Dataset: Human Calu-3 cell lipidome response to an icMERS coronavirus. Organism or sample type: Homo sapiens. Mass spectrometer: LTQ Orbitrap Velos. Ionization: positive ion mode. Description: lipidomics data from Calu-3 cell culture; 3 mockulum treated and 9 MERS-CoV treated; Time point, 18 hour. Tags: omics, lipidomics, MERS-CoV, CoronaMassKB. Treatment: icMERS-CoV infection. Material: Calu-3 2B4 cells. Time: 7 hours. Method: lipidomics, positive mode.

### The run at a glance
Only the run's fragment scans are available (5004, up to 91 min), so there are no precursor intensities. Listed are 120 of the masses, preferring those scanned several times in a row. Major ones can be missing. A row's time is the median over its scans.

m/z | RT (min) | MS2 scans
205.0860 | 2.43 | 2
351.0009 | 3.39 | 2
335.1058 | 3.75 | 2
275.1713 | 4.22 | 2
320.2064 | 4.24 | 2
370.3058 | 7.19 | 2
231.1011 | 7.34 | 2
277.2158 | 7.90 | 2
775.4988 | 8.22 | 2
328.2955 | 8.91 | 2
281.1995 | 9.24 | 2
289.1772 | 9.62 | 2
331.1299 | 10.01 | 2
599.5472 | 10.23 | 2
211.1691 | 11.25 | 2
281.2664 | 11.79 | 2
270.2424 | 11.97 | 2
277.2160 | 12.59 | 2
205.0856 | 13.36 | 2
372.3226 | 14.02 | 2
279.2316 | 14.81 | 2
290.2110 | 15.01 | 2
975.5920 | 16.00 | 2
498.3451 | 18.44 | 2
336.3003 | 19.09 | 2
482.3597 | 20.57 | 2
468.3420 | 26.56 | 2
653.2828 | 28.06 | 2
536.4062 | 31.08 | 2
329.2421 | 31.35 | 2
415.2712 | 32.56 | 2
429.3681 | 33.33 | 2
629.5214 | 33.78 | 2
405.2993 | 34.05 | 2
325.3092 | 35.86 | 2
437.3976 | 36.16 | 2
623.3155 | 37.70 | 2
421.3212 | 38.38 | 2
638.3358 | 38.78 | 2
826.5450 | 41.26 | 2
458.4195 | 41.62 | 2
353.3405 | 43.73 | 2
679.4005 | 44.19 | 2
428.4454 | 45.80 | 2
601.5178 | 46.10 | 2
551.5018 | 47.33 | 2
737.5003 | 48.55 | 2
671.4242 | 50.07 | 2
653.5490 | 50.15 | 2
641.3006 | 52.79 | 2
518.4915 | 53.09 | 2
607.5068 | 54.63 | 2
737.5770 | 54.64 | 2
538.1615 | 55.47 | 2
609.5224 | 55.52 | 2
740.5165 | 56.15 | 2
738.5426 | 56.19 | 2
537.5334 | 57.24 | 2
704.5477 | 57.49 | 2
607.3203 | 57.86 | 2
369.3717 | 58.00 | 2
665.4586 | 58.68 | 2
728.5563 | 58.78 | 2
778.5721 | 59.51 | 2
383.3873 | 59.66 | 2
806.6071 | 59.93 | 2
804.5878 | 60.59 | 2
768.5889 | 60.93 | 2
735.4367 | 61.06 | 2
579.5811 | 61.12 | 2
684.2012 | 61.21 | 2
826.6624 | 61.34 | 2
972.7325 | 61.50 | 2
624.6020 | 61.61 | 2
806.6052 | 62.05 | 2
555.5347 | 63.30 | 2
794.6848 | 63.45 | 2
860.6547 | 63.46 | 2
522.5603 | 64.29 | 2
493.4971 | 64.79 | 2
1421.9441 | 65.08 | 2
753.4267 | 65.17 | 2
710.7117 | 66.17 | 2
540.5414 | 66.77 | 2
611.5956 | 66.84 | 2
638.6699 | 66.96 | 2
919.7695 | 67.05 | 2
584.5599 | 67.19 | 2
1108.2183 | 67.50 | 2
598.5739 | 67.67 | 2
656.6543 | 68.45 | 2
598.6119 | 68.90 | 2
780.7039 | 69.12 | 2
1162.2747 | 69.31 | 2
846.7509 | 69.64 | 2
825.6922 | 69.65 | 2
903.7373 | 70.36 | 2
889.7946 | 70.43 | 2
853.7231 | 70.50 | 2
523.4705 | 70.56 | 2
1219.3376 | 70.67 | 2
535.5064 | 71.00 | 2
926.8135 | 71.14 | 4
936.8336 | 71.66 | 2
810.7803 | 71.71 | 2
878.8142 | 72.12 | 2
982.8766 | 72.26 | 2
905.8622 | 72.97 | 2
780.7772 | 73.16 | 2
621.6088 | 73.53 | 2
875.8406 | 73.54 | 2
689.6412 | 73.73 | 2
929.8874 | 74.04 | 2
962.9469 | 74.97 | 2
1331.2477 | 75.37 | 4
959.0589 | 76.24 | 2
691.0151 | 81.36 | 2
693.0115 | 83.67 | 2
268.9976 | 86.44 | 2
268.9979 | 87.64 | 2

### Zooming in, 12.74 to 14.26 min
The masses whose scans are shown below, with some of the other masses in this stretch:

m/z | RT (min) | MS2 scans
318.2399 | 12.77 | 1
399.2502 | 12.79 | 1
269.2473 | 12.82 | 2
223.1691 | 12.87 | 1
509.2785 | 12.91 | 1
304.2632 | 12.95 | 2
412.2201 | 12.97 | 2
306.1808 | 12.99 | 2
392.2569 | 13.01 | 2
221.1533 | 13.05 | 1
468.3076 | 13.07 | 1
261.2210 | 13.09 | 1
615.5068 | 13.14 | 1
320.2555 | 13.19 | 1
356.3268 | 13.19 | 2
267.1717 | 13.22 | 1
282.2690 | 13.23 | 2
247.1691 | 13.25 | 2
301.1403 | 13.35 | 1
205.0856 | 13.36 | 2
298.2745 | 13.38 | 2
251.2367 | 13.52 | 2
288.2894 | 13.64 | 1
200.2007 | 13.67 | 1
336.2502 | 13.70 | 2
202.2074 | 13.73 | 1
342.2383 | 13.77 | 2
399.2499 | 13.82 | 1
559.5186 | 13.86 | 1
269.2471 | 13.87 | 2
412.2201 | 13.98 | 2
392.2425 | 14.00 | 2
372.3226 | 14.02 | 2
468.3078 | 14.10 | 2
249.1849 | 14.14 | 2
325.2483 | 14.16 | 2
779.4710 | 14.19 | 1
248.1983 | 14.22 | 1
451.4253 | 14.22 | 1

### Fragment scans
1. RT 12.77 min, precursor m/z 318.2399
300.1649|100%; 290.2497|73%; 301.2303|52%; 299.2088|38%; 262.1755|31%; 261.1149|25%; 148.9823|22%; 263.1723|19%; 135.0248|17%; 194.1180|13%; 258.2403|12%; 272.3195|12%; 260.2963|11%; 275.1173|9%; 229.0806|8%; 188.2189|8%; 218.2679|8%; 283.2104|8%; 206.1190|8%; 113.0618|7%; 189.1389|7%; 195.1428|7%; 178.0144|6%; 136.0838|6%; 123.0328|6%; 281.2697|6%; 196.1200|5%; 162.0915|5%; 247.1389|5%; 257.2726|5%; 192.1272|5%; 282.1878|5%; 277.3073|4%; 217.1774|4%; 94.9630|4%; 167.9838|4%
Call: Ion formula C18H33NNaO2+; adduct and structure open. Another ion of the same compound would help confirm this. Some main peaks are unassigned, so the spectrum may be mixed.

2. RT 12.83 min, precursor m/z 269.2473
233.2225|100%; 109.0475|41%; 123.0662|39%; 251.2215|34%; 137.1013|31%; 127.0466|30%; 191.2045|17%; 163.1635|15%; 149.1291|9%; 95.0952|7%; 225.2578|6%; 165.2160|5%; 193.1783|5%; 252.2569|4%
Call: Ion formula C17H33O2+; adduct and structure open. This scan alone may not settle the call. Some main peaks are unassigned, so the spectrum may be mixed.

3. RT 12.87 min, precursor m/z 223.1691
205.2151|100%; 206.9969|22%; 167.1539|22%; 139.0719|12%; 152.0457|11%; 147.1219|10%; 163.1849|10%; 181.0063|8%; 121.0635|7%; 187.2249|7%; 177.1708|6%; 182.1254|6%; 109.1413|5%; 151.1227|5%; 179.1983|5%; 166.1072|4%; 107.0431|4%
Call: Small ions: 167.1539 C10H19N2+, 151.1227 C9H15N2+.

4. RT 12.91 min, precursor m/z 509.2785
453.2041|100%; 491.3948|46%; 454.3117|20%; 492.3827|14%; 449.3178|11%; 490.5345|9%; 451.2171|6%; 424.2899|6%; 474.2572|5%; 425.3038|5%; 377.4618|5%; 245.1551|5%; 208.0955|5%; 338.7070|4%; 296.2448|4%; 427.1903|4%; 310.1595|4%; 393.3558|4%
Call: Ion formula probably C29H43NaO4P+. Another ion of the same compound would help confirm this.

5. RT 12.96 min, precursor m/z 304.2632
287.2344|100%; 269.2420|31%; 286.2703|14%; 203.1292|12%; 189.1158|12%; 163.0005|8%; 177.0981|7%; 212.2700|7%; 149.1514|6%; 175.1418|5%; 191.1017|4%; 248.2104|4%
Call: Ion formula C20H34NO+; adduct and structure open. This scan alone may not settle the call.

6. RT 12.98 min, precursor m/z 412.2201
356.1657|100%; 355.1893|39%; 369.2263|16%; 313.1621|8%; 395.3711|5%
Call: Ion formula probably C21H31N3NaO4+. Another ion of the same compound would help confirm this. Some main peaks are unassigned, so the spectrum may be mixed.

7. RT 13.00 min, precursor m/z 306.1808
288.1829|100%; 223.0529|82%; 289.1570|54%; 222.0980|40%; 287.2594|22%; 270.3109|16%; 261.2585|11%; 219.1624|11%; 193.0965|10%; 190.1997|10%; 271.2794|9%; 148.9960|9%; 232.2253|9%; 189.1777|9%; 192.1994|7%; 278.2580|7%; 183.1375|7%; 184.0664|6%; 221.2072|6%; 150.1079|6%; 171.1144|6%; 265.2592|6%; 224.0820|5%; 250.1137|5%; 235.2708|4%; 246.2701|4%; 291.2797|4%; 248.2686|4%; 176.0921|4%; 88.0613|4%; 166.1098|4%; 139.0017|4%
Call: Ion formula probably C16H24N3O3+. This scan alone may not settle the call. Some main peaks are unassigned, so the spectrum may be mixed.

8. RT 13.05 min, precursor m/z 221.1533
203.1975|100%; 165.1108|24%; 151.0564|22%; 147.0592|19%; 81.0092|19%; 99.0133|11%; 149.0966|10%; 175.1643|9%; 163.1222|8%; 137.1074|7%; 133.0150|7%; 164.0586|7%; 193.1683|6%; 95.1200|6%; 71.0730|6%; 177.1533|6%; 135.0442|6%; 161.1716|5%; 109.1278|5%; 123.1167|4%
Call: Ion formula C14H21O2+; adduct and structure open. This scan alone may not settle the call. Some main peaks are unassigned, so the spectrum may be mixed.

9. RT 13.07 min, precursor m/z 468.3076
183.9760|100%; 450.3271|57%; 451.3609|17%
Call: Ion formula probably C22H47NO7P+. This scan alone may not settle the call.

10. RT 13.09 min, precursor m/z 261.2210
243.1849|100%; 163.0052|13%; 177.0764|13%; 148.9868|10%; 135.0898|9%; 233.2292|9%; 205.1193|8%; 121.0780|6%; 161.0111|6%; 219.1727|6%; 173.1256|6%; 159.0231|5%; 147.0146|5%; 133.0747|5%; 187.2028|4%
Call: Ion formula C18H29O+; adduct and structure open. This scan alone may not settle the call. Some main peaks are unassigned, so the spectrum may be mixed.

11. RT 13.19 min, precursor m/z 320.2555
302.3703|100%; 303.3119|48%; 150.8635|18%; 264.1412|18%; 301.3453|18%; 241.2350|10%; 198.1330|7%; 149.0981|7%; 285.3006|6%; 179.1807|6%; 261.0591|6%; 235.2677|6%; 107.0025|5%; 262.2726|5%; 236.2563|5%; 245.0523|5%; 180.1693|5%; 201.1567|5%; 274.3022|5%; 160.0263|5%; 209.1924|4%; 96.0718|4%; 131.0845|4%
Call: Ion formula probably C18H35NNaO2+. Another ion of the same compound would help confirm this. Some main peaks are unassigned, so the spectrum may be mixed.

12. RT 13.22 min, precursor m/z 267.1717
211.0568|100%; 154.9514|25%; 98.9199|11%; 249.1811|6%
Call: Ion formula probably C12H28O4P+. Some main peaks are unassigned, so the spectrum may be mixed.

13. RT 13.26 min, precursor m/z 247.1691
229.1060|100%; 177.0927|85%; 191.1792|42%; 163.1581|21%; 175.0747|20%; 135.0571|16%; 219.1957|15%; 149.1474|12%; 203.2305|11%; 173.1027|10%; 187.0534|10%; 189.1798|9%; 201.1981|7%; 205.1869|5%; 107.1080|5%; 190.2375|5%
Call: Ion formula C16H23O2+; adduct and structure open. This scan alone may not settle the call. Some main peaks are unassigned, so the spectrum may be mixed.

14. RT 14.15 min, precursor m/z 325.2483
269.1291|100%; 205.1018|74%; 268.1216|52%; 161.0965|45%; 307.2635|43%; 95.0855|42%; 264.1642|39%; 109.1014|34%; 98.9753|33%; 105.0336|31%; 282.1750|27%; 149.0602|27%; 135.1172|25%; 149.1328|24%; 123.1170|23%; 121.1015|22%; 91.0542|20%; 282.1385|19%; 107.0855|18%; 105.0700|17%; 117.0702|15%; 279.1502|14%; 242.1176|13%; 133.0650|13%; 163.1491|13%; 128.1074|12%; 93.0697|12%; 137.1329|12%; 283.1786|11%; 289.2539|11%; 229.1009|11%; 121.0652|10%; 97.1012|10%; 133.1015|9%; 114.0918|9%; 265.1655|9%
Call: Ion formula probably C18H33N2O3+. This scan alone may not settle the call.

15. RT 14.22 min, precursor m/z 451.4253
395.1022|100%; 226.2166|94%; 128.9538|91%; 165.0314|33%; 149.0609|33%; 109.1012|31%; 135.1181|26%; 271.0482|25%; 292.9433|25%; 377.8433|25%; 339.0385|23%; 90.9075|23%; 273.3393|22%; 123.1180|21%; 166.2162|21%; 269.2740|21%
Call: Ion formula probably C28H55N2O2+. Another ion of the same compound would help confirm this.

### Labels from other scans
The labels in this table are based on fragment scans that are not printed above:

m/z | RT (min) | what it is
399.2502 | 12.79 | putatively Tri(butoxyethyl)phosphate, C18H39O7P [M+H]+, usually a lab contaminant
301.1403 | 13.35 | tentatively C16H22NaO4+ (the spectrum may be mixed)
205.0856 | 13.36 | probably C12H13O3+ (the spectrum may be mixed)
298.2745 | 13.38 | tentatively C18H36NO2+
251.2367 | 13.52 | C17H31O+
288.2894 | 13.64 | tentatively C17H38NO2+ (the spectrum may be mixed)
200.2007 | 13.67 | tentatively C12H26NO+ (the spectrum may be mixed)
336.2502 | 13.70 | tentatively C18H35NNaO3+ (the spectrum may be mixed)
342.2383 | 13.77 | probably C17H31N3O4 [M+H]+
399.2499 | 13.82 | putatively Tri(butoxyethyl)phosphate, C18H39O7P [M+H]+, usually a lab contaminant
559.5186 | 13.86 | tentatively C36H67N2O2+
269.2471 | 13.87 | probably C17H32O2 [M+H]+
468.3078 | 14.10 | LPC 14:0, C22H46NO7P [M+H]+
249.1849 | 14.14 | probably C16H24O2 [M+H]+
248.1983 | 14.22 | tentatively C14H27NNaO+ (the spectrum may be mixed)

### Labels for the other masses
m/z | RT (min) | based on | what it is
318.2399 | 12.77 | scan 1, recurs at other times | probably C18H33NNaO2+ (the spectrum may be mixed) (perhaps background, or a peak's tail)
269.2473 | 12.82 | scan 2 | probably C17H33O2+ (the spectrum may be mixed)
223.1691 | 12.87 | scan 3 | no label
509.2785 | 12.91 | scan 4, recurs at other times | tentatively C29H43NaO4P+ (perhaps background, or a peak's tail)
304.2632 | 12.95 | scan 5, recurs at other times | probably C20H34NO+ (perhaps background, or a peak's tail)
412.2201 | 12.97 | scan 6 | tentatively C21H31N3NaO4+ (the spectrum may be mixed)
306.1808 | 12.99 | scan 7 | tentatively C16H24N3O3+ (the spectrum may be mixed)
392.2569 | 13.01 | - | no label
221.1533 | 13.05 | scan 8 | probably C14H21O2+ (the spectrum may be mixed)
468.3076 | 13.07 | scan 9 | tentatively C22H47NO7P+
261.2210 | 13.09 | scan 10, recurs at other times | probably C18H29O+ (the spectrum may be mixed) (perhaps background, or a peak's tail)
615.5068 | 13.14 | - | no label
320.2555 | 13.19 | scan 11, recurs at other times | tentatively C18H35NNaO2+ (the spectrum may be mixed) (perhaps background, or a peak's tail)
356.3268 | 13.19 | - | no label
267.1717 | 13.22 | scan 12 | tentatively C12H28O4P+ (the spectrum may be mixed)
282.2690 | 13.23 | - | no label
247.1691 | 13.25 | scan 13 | probably C16H23O2+ (the spectrum may be mixed)
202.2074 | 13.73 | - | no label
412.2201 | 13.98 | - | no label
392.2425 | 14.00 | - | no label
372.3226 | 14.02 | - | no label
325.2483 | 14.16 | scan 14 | tentatively C18H33N2O3+
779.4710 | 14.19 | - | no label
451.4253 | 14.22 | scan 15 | tentatively C28H55N2O2+